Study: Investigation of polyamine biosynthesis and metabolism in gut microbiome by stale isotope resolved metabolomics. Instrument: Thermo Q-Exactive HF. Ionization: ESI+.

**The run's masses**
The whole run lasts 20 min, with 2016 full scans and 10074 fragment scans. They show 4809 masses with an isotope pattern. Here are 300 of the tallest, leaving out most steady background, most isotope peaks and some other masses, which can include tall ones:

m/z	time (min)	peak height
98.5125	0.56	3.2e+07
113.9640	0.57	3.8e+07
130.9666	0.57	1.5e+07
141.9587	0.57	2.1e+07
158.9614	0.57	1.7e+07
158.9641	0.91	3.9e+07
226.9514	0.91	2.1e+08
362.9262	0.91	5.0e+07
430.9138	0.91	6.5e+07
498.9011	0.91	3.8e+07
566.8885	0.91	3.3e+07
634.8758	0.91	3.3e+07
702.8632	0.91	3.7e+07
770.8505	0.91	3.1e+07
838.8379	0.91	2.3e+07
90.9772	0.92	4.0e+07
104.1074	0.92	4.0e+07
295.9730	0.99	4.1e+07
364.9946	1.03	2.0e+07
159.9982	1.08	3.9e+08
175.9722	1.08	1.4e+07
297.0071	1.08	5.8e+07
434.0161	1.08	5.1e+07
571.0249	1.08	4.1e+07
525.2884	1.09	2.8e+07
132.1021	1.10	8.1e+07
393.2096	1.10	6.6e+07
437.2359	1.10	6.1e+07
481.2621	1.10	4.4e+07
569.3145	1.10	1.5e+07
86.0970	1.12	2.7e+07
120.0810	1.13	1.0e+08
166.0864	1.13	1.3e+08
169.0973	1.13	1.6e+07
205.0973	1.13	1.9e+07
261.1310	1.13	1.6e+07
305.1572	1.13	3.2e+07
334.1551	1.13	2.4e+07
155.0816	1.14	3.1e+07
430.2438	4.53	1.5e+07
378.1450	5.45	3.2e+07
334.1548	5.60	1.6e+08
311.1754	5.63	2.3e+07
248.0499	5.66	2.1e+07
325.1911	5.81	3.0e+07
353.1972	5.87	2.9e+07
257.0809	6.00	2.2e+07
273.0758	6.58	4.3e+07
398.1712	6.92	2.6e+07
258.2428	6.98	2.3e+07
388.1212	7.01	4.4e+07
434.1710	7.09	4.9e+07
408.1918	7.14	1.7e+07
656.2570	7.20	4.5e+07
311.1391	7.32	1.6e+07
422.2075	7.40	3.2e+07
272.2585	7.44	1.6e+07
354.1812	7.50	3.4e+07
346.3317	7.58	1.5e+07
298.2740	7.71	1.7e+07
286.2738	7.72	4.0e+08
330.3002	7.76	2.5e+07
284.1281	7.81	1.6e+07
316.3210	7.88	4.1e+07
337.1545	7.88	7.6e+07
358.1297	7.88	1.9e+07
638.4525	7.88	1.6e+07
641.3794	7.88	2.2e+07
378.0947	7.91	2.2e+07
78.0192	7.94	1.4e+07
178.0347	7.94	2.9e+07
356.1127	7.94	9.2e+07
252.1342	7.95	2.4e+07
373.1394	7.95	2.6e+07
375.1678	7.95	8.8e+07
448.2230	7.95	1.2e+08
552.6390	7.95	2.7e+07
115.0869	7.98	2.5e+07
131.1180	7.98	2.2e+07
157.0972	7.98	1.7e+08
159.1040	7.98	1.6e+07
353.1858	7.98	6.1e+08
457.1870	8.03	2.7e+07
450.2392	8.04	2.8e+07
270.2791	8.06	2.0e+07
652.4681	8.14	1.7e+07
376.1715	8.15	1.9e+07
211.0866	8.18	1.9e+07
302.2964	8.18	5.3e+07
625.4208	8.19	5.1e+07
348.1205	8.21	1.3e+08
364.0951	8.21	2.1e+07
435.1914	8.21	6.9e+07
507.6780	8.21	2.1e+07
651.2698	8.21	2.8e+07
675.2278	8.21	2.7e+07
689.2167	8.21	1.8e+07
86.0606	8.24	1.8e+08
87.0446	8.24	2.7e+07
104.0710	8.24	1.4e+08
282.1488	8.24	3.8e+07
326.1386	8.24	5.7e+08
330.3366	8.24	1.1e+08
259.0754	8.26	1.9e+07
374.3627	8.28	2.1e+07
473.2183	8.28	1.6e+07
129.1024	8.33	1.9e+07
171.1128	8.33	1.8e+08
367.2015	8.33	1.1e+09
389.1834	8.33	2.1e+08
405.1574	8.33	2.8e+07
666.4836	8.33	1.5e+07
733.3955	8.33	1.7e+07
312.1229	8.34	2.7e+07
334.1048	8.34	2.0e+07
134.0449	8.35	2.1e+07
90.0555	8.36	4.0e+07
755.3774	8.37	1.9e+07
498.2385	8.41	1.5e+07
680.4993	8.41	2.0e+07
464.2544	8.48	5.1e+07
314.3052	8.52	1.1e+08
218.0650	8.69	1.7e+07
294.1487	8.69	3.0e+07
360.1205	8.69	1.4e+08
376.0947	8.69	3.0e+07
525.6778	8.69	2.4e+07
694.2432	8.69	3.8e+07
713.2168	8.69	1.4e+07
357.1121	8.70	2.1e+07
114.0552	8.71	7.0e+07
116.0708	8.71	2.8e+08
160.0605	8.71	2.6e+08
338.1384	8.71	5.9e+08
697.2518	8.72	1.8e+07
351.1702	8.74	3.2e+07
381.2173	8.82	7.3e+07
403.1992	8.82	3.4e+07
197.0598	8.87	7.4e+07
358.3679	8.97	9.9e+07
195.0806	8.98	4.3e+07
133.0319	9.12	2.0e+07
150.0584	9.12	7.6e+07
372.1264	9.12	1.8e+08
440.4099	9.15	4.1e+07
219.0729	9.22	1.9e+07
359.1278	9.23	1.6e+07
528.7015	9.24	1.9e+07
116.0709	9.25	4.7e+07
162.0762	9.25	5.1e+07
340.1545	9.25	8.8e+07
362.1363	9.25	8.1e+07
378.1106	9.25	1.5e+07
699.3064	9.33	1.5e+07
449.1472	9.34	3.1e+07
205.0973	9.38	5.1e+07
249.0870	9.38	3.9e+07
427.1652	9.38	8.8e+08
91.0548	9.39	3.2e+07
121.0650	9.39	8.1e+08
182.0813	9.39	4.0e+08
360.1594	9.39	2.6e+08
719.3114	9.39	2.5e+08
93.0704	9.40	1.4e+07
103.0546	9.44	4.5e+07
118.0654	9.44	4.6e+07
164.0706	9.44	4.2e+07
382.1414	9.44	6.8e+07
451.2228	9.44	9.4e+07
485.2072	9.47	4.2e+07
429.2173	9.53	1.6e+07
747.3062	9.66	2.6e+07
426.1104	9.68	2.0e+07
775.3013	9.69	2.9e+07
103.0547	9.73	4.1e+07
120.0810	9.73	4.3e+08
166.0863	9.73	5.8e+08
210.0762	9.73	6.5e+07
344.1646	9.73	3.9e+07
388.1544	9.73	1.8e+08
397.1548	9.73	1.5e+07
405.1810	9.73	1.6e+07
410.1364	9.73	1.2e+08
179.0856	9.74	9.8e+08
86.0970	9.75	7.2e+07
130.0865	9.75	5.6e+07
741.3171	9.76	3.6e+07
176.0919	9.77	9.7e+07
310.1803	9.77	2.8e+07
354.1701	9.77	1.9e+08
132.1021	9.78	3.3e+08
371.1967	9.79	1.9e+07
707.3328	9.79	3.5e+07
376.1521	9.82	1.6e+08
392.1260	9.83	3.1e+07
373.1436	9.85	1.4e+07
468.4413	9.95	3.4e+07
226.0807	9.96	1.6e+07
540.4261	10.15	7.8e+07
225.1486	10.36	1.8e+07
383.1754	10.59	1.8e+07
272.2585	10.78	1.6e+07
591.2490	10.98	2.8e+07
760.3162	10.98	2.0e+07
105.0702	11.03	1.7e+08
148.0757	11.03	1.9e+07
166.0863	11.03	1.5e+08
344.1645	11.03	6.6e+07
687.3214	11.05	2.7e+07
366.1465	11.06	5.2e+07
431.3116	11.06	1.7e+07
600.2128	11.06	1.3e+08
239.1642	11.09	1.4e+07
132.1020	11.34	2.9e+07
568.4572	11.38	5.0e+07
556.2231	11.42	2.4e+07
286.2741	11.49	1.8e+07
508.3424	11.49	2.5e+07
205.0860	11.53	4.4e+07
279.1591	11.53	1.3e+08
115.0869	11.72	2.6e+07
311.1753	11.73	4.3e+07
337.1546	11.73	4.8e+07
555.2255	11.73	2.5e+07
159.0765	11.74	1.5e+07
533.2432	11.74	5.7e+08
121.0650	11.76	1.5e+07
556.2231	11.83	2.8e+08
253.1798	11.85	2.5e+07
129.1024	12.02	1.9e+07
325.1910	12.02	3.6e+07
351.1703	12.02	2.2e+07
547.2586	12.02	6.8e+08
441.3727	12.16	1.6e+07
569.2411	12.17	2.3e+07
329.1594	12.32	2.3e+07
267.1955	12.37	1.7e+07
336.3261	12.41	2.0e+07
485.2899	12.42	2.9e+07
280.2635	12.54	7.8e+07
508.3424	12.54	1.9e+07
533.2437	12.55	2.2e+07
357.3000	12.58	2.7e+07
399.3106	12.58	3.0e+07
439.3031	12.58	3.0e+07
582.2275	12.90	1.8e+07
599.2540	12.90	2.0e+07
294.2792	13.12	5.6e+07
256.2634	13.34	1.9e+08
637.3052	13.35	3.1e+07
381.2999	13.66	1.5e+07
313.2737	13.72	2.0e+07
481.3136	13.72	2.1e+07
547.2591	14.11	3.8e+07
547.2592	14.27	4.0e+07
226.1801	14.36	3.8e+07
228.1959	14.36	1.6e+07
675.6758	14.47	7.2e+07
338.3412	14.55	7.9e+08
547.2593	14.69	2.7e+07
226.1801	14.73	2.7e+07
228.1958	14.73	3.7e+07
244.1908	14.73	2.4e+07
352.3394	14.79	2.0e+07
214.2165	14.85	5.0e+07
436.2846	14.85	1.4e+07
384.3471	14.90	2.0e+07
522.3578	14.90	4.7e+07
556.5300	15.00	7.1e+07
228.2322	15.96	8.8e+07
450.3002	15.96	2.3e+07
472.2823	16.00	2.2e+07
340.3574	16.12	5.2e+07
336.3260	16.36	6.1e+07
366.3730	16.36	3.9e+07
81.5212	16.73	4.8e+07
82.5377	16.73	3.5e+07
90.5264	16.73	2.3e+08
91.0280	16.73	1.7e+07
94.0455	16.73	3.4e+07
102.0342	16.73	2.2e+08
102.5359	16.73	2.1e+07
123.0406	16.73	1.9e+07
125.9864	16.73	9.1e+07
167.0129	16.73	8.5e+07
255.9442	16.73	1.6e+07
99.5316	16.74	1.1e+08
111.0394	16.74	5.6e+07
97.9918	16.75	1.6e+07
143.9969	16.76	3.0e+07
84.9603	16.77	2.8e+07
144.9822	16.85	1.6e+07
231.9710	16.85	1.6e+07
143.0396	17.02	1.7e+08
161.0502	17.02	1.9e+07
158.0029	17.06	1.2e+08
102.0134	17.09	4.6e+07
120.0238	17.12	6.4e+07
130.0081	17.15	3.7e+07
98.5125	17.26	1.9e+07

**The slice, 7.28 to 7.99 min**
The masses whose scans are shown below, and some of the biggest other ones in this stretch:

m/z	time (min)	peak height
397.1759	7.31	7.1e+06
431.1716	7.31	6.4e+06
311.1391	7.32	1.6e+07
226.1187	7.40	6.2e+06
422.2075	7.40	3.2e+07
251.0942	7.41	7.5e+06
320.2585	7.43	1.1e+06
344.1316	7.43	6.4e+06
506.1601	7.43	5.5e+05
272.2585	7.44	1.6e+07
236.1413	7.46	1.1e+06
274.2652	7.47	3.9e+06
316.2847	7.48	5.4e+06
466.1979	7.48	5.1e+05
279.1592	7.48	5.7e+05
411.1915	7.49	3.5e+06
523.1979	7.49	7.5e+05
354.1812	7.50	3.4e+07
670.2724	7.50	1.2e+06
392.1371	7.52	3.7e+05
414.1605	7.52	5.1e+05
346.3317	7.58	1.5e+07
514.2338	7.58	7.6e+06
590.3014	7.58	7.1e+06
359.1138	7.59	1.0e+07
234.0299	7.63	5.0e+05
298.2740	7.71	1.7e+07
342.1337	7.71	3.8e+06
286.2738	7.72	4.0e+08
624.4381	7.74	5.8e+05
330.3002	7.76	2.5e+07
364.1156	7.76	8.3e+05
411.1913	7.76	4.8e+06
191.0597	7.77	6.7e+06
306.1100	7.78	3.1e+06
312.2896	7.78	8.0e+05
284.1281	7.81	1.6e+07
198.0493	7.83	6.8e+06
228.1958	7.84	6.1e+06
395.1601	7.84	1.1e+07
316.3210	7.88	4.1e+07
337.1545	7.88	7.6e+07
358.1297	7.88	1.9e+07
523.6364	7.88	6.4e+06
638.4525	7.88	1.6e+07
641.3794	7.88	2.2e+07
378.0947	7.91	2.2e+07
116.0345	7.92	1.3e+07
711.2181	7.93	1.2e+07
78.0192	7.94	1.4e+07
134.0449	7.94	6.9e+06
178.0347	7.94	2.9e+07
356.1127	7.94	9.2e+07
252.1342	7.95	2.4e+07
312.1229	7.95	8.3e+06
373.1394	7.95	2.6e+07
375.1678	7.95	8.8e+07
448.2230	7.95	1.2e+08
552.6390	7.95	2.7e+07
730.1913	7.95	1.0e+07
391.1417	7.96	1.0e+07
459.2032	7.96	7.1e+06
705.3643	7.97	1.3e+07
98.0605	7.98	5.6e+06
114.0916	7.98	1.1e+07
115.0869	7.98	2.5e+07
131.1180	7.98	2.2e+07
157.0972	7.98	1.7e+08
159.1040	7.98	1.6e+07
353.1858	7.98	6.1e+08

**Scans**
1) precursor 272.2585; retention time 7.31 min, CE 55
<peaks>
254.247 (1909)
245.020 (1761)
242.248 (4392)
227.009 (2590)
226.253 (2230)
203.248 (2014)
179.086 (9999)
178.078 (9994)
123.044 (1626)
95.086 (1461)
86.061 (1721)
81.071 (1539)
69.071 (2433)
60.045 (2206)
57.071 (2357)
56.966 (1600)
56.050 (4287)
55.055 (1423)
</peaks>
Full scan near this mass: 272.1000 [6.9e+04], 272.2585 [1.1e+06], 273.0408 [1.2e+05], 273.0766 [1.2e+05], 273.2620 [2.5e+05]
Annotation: C16H34NO2+; most likely C16H33NO2 as [M+H]+. No structure assigned.

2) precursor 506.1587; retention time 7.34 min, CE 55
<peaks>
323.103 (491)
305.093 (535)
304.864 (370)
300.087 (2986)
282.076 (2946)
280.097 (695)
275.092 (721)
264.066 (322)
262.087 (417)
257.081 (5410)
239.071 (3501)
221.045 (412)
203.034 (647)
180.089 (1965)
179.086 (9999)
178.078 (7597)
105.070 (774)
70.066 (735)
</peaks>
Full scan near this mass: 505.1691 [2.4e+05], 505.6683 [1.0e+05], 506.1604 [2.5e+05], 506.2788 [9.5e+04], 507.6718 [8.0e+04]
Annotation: Small ions: 105.070 C8H9+, 70.066 C4H8N+. No formula scored well. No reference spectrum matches.

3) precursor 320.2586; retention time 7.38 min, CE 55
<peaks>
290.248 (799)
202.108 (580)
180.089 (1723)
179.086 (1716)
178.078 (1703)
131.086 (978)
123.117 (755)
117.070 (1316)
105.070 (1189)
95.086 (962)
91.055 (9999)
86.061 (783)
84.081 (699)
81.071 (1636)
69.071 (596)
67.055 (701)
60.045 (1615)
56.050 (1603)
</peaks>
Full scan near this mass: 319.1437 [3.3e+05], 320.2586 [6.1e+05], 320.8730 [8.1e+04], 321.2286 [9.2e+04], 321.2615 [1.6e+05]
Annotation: C20H34NO2+; most likely C20H33NO2 as [M+H]+. No structure assigned. Confidence 0.82.
Peaks: 56.050 C3H6N+ | 60.045 C2H6NO+ | 67.055 C5H7+ | 69.071 C5H9+ | 81.071 C6H9+ | 84.081 C5H10N+ | 86.061 C4H8NO+ | 91.055 C7H7+ | 95.086 C7H11+ | 105.070 C8H9+ | 117.070 C9H9+ | 123.117 C9H15+ | 131.086 C10H11+

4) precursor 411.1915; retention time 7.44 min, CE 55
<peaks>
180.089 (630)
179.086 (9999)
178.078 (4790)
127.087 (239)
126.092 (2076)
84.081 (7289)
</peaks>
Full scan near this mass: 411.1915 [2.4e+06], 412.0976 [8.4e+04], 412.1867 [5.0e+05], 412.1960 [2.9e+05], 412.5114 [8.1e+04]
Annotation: C23H27N2O5+; most likely C23H26N2O5 as [M+H]+. No structure assigned. Confidence 0.98. Class: Fluorenes.
Candidates for C23H26N2O5 [M+H]+, with the chance of each: CC(=O)NCCCCC(NC(=O)OCC1c2ccccc2-c2ccccc21)C(=O)O: 0.26 | CC(=O)NC(CCCCNC(=O)OCC1c2ccccc2-c2ccccc21)C(=O)O (in silico): 0.09 | something else: 0.65
Peaks: 84.081 C5H10N+ | 126.092 C7H12NO+ | 178.078 C14H10+• | 179.086 C14H11+

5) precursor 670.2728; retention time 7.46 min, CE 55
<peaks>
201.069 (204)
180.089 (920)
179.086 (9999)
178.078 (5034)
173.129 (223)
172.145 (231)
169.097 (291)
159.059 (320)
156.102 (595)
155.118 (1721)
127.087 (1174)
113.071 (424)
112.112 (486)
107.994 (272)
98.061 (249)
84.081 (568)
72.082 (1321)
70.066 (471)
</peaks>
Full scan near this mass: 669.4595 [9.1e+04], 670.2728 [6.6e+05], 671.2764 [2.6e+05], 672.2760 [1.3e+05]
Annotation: Small ions: 127.087 C6H11N2O+, 84.081 C5H10N+, 72.082 C4H10N+. No formula scored well. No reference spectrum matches.

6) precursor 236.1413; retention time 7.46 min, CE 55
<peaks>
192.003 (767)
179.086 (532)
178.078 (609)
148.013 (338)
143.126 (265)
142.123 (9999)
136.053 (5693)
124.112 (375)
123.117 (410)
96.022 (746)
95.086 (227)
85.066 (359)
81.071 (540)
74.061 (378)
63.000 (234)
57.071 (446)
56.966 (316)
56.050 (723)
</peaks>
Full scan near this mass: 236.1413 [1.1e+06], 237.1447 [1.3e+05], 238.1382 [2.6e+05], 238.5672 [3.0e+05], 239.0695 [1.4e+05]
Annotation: Small ions: 142.123 C8H16NO+, 81.071 C6H9+. Tentative formulas, best first: C11H23ClNO2+ 0.25. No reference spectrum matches.

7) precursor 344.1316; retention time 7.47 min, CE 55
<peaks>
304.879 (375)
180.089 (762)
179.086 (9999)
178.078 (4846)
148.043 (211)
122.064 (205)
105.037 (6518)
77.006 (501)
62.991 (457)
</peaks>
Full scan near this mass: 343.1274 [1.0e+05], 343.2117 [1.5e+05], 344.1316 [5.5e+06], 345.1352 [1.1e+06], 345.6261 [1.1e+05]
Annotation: The ion is C19H22NO3S+. Confidence 0.96. Class: Fluorenes.
Peaks: 62.991 CH3OS+ | 77.006 C2H5OS+ | 105.037 C4H9OS+ | 178.078 C14H10+• | 179.086 C14H11+

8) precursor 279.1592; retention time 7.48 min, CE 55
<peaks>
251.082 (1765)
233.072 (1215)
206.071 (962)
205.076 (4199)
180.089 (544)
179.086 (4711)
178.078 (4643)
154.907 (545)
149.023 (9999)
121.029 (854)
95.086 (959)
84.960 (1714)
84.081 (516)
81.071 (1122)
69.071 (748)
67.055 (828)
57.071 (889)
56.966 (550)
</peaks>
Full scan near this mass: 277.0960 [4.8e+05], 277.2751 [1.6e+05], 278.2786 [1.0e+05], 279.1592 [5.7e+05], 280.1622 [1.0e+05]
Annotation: The ion is C16H23O4+. Confidence 1.00. Class: Benzene and substituted derivatives.
Candidates for C16H22O4 [M+H]+, with the chance of each: Dibutyl phthalate, CCCCOC(=O)c1ccccc1C(=O)OCCCC: 0.35 | Diisobutyl phthalate, CC(C)COC(=O)c1ccccc1C(=O)OCC(C)C: 0.11 | O=C1CCC2(CC1)OOC1(O2)C2CC3CC(C2)CC1C3: 0.06 | Butyl isobutyl phthalate, CCCCOC(=O)c1ccccc1C(=O)OCC(C)C: 0.05 | 2-Methyl butyl propyl phthalate, CCCOC(=O)c1ccccc1C(=O)OCC(C)CC: 0.04 | something else: 0.39
Peaks: 57.071 C4H9+ | 67.055 C5H7+ | 69.071 C5H9+ | 81.071 C6H9+ | 95.086 C7H11+ | 121.029 C7H5O2+ | 149.023 C8H5O3+ | 178.078 C14H10+• | 179.086 C14H11+

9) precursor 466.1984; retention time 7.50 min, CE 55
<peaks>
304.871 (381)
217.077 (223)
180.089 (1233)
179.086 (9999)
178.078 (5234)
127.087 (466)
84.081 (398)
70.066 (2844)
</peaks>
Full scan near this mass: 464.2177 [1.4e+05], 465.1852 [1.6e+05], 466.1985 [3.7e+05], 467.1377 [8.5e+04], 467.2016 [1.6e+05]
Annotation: C25H28N3O6+; most likely C25H27N3O6 as [M+H]+. No structure assigned. Confidence 0.83.
Candidates for C25H27N3O6 [M+H]+, with the chance of each: CC(NC(=O)C1CCCN1C(=O)CNC(=O)OCC1c2ccccc2-c2ccccc21)C(=O)O (in silico): 0.09 | O=C(O)CC1CCCN1C(=O)CNC(=O)CNC(=O)OCC1c2ccccc2-c2ccccc21: 0.04 | something else: 0.87
Peaks: 70.066 C4H8N+ | 127.087 C6H11N2O+ | 178.078 C14H10+• | 179.086 C14H11+

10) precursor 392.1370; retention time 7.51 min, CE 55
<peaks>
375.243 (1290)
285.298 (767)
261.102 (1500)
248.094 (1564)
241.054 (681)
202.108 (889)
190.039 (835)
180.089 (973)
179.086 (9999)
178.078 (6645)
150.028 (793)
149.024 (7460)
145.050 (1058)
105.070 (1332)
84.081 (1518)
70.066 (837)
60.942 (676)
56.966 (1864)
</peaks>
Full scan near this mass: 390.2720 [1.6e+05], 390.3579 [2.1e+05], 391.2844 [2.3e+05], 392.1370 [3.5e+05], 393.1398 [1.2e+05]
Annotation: Small ions: 149.024 C8H5O3+, 105.070 C8H9+, 84.081 C5H10N+, 70.066 C4H8N+. Commonly read as 149.024 (phthalate), 84.081 (lysine or pipecolate immonium), though other structures fit. No formula scored well. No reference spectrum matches.

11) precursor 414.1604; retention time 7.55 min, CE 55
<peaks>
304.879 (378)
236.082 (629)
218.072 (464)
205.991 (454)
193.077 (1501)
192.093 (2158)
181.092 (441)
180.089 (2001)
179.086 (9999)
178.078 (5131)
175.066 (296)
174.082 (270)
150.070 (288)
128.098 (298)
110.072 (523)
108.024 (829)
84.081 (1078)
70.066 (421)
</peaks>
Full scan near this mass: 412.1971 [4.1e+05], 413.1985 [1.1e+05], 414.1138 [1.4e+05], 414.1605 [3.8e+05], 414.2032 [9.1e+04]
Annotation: Small ions: 110.072 C5H8N3+, 84.081 C5H10N+. No formula scored well. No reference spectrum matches.

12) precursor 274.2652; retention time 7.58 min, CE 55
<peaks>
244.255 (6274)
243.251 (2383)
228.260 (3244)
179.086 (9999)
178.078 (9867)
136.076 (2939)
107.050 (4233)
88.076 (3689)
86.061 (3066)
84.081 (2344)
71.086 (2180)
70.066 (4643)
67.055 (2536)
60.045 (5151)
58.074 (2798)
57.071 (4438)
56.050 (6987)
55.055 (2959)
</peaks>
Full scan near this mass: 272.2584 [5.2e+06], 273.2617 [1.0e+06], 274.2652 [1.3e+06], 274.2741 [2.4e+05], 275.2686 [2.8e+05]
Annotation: Neutral losses: CH2O to 244.255, CH2O2 to 228.260. Small ions: 71.086 C5H11+, 70.066 C4H8N+, 67.055 C5H7+, 60.045 C2H6NO+. Commonly read as 70.066 (proline immonium), though other structures fit. No formula scored well. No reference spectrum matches.

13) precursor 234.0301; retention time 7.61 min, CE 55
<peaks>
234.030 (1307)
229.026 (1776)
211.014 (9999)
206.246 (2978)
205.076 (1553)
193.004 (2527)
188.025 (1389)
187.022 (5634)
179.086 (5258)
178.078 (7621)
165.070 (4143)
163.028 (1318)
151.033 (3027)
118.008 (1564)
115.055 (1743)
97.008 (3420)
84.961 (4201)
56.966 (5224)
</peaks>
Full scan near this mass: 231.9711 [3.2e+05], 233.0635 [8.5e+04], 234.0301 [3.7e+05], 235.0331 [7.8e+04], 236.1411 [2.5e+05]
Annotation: Small ions: 115.055 C9H7+. No formula scored well. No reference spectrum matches.

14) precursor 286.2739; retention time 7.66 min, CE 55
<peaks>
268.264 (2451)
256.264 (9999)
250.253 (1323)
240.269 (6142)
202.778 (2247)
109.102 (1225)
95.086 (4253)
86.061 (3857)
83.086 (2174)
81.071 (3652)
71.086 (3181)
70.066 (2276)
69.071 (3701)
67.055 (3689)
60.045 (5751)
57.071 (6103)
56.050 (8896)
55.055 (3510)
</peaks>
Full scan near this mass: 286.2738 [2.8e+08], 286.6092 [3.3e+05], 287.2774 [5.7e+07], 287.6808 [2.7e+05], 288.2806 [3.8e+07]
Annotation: The ion is C17H36NO2+. Confidence 1.00. Class: Organooxygen compounds.
Peaks: 55.055 C4H7+ | 56.050 C3H6N+ | 57.071 C4H9+ | 60.045 C2H6NO+ | 67.055 C5H7+ | 69.071 C5H9+ | 70.066 C4H8N+ | 71.086 C5H11+ | 81.071 C6H9+ | 83.086 C6H11+ | 86.061 C4H8NO+ | 95.086 C7H11+ | 109.102 C8H13+

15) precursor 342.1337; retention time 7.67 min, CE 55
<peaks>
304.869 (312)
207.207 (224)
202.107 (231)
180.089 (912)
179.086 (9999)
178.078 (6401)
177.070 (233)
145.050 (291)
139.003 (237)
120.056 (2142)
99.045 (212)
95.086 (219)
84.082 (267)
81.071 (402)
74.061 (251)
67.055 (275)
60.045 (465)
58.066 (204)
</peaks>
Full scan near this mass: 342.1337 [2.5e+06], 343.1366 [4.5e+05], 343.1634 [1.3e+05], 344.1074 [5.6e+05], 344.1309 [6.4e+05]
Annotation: The ion is C19H20NO5+. Confidence 0.99. Class: Fluorenes.
Peaks: 60.045 C2H6NO+ | 81.071 C6H9+ | 178.078 C14H10+• | 179.086 C14H11+

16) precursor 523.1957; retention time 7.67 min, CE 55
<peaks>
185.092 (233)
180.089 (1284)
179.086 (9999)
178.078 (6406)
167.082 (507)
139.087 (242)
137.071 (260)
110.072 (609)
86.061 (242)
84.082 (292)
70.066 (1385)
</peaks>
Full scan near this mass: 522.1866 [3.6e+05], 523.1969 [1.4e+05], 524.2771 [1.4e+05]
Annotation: C23H24FN10O4+ fits the precursor's mass; [M+H]+ of C23H23FN10O4. Structure not assigned.
Peaks: 70.066 C4H8N+ | 110.072 C5H8N3+ | 167.082 C8H11N2O2+ | 178.078 C9H9FN3+ | 179.086 C14H11+

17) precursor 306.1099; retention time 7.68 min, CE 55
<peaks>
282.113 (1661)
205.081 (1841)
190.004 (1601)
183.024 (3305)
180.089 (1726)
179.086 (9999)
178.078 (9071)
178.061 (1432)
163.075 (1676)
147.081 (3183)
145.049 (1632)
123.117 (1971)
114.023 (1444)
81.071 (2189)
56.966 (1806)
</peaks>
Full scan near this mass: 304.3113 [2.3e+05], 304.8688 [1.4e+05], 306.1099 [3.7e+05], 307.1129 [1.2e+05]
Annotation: The ion is C17H17NNaO3+. Another ion of the same compound would help confirm this. Confidence 0.97.
Peaks: 81.071 C6H9+ | 147.081 C10H11O+ | 178.078 C14H10+• | 179.086 C14H11+

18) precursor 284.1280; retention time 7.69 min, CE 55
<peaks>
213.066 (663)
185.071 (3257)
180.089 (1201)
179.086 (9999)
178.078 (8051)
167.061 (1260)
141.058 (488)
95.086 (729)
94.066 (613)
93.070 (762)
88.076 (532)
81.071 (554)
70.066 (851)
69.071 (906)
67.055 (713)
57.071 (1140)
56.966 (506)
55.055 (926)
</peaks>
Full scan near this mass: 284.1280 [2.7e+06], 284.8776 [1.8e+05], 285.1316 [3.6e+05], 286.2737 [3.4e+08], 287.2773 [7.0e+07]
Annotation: The ion is C17H18NO3+. Confidence 0.99. Class: Fluorenes.
Peaks: 55.055 C4H7+ | 57.071 C4H9+ | 67.055 C5H7+ | 69.071 C5H9+ | 81.071 C6H9+ | 93.070 C7H9+ | 95.086 C7H11+ | 178.078 C14H10+• | 179.086 C14H11+

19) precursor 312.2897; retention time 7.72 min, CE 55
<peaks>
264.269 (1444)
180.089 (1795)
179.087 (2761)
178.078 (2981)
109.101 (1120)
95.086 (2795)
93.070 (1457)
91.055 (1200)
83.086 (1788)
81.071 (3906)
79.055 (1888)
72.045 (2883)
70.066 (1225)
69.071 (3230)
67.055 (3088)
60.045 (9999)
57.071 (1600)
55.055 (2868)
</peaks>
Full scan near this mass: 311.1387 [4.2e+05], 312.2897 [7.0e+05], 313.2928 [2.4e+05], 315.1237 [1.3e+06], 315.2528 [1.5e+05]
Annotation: Tentatively the lipid SPB 19:1;O3 (C19H39NO3, [M+H-H2O]+). Confidence 0.63.
Peaks: 55.055 C4H7+ | 57.071 C4H9+ | 60.045 C2H6NO+ | 67.055 C5H7+ | 69.071 C5H9+ | 70.066 C4H8N+ | 72.045 C3H6NO+ | 79.055 C6H7+ | 81.071 C6H9+ | 83.086 C6H11+ | 91.055 C7H7+ | 93.070 C7H9+ | 95.086 C7H11+ | 109.101 C8H13+

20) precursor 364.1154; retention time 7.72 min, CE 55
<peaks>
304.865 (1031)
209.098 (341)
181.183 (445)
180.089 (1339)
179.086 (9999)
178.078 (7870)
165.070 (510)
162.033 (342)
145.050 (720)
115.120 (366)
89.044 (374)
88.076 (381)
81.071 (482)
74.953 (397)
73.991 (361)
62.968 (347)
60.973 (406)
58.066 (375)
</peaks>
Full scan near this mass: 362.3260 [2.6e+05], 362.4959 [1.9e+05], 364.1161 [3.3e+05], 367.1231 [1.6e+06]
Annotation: [M+Na]+ of C19H19NO5; a weak lead is Fmoc-D-allo-Thr-OH, CC(O)C(NC(=O)OCC1c2ccccc2-c2ccccc21)C(=O)O or something close to it. Confidence 0.55. Class: Fluorenes. Another ion of the same compound would help confirm this.
Peaks: 81.071 C6H9+ | 145.050 C6H9O4+ | 165.070 C13H9+ | 178.078 C14H10+• | 179.086 C14H11+

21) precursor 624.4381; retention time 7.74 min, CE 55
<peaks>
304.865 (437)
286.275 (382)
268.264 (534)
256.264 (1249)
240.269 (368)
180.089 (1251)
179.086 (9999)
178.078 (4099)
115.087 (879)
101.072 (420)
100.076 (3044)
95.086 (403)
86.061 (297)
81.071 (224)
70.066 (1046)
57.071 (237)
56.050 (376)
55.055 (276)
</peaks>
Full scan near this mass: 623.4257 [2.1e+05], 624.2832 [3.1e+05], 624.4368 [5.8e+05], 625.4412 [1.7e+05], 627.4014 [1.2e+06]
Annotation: Small ions: 115.087 C5H11N2O+, 100.076 C5H10NO+, 70.066 C4H8N+. No formula scored well. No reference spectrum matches.

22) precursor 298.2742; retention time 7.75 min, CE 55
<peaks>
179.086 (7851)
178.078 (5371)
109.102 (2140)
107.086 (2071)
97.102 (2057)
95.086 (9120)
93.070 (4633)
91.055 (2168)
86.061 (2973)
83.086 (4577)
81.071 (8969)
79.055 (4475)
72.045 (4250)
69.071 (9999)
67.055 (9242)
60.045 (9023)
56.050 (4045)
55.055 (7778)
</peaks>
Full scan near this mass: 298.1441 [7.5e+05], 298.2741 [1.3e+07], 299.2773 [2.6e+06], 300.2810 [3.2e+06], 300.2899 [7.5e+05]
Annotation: The ion is C18H36NO2+. Confidence 1.00.
Peaks: 55.055 C4H7+ | 56.050 C3H6N+ | 60.045 C2H6NO+ | 67.055 C5H7+ | 69.071 C5H9+ | 72.045 C3H6NO+ | 79.055 C6H7+ | 81.071 C6H9+ | 83.086 C6H11+ | 86.061 C4H8NO+ | 91.055 C7H7+ | 93.070 C7H9+ | 95.086 C7H11+ | 97.102 C7H13+ | 107.086 C8H11+ | 109.102 C8H13+

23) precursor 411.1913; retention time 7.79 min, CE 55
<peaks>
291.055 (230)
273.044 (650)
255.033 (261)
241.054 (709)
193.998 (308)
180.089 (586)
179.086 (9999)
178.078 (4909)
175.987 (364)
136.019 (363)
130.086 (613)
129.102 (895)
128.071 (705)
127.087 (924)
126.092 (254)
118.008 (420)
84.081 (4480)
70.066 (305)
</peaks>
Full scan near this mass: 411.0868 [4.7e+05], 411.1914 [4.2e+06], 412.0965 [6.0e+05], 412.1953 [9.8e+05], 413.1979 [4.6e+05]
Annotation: C23H27N2O5+; most likely C23H26N2O5 as [M+H]+. No structure assigned. Confidence 0.97. Class: Fluorenes.
Candidates for C23H26N2O5 [M+H]+, with the chance of each: CC(=O)NCCCCC(NC(=O)OCC1c2ccccc2-c2ccccc21)C(=O)O: 0.26 | CC(=O)NC(CCCCNC(=O)OCC1c2ccccc2-c2ccccc21)C(=O)O (in silico): 0.09 | something else: 0.65
Peaks: 84.081 C5H10N+ | 127.087 C6H11N2O+ | 128.071 C6H10NO2+ | 129.102 C6H13N2O+ | 130.086 C6H12NO2+ | 178.078 C14H10+• | 179.086 C14H11+

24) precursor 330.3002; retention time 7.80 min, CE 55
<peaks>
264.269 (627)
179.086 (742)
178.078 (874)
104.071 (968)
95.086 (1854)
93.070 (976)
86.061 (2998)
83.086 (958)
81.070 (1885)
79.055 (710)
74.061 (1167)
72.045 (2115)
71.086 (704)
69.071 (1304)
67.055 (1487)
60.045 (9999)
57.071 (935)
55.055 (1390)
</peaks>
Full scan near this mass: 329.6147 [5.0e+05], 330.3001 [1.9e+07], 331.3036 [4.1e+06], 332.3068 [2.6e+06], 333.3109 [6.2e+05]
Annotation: C19H40NO3+; most likely C19H39NO3 as [M+H]+. No structure assigned. Confidence 0.82.
Peaks: 55.055 C4H7+ | 57.071 C4H9+ | 60.045 C2H6NO+ | 67.055 C5H7+ | 69.071 C5H9+ | 71.086 C5H11+ | 72.045 C3H6NO+ | 74.061 C3H8NO+ | 79.055 C6H7+ | 81.070 C6H9+ | 83.086 C6H11+ | 86.061 C4H8NO+ | 93.070 C7H9+ | 95.086 C7H11+ | 104.071 C4H10NO2+ | 264.269 C18H34N+

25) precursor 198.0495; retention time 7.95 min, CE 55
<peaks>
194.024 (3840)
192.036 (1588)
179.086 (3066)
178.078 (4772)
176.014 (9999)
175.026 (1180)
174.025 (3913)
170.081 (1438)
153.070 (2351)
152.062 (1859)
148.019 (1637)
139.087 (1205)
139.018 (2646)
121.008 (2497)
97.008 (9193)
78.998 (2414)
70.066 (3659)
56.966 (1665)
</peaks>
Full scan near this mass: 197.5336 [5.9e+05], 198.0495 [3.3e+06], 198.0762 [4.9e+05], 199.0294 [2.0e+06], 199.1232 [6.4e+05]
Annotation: No formula scored well. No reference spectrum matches.

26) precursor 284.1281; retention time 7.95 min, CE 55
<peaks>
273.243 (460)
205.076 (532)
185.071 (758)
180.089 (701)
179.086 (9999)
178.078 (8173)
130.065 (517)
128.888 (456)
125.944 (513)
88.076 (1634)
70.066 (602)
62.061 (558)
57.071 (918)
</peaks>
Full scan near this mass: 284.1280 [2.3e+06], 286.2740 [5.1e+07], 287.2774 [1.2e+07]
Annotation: The ion is C17H18NO3+. Confidence 0.99. Class: Fluorenes.
Peaks: 57.071 C4H9+ | 178.078 C14H10+• | 179.086 C14H11+

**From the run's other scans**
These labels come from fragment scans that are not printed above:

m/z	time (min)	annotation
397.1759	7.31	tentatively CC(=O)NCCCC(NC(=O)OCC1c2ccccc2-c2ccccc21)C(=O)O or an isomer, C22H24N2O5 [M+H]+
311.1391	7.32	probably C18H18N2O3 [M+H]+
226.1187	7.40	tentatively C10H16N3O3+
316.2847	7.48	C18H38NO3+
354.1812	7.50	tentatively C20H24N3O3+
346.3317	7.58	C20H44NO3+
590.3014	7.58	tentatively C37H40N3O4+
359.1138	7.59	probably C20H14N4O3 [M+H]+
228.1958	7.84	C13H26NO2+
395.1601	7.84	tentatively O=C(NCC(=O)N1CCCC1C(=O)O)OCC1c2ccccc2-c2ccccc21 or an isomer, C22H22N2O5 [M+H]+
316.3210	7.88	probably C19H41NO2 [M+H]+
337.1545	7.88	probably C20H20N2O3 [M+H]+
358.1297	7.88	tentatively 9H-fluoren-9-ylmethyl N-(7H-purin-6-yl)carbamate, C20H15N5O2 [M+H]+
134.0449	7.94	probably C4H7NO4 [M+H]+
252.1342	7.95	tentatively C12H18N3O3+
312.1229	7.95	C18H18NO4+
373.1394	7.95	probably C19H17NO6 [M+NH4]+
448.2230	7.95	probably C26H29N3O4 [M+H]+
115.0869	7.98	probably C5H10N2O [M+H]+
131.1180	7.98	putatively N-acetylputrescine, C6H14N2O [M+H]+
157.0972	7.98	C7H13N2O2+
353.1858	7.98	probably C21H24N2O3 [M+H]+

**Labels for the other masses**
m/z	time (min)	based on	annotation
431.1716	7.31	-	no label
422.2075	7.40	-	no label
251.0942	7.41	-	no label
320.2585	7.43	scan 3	probably C20H33NO2 [M+H]+
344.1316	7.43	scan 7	C19H22NO3S+
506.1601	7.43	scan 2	no label
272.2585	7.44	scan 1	probably C16H33NO2 [M+H]+
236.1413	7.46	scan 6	no label
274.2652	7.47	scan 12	no label
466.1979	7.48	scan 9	probably C25H27N3O6 [M+H]+
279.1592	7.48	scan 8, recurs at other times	C16H23O4+ (perhaps background, or a peak's tail)
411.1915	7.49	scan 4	probably C23H26N2O5 [M+H]+
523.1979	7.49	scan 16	probably C23H23FN10O4 [M+H]+
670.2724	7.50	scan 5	no label
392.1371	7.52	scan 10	no label
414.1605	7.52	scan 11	no label
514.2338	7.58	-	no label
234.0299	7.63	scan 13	no label
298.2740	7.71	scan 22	C18H36NO2+
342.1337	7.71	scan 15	C19H20NO5+
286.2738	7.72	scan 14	C17H36NO2+
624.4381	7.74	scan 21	no label
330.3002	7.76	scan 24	probably C19H39NO3 [M+H]+
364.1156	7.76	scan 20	tentatively Fmoc-D-allo-Thr-OH or an isomer, C19H19NO5 [M+Na]+
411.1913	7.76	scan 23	probably C23H26N2O5 [M+H]+
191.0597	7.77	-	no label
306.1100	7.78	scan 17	probably C17H17NNaO3+
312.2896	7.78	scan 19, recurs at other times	tentatively SPB 19:1;O3, C19H39NO3 [M+H-H2O]+ (perhaps background, or a peak's tail)
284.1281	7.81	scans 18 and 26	C17H18NO3+
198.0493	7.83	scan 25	no label
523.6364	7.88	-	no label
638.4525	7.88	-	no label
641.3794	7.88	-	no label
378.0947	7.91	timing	probably [M+Na]+ of the molecule that gives 373.1394 (C19H17NO6)
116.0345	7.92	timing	probably [M+H-H2O]+ of the molecule that gives 134.0449 (C4H7NO4)
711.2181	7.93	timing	probably [2M+H]+ of the molecule that gives 373.1394 (C19H17NO6)
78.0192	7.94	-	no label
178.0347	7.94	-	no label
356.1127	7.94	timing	probably [M+H]+ of the molecule that gives 373.1394 (C19H17NO6)
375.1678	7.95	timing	probably [M+Na]+ of the molecule that gives 353.1858 (C21H24N2O3)
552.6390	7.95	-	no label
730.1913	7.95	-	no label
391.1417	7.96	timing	probably [M+K]+ of the molecule that gives 353.1858 (C21H24N2O3)
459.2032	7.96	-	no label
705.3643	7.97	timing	probably [2M+H]+ of the molecule that gives 353.1858 (C21H24N2O3)
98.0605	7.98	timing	probably [M+H-NH3]+ of the molecule that gives 115.0869 (C5H10N2O)
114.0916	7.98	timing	probably [M+H-NH3]+ of the molecule that gives 131.1180 (putatively N-acetylputrescine)
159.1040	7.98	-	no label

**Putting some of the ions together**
- At 7.94 min, 2 masses probably come from one molecule, C4H7NO4: 134.0449 [M+H]+ and 116.0345 [M+H-H2O]+.
- At 7.95 min, 4 masses probably come from one molecule, C19H17NO6: 373.1394 [M+NH4]+, 356.1127 [M+H]+, 378.0947 [M+Na]+ and 711.2181 [2M+H]+.
- At 7.98 min, 2 masses probably come from one molecule, putatively N-acetylputrescine (C6H14N2O): 131.1180 [M+H]+ and 114.0916 [M+H-NH3]+.
- At 7.98 min, 4 masses probably come from one molecule, C21H24N2O3: 353.1858 [M+H]+, 375.1678 [M+Na]+, 391.1417 [M+K]+ and 705.3643 [2M+H]+.
- At 7.98 min, 2 masses probably come from one molecule, C5H10N2O: 115.0869 [M+H]+ and 98.0605 [M+H-NH3]+.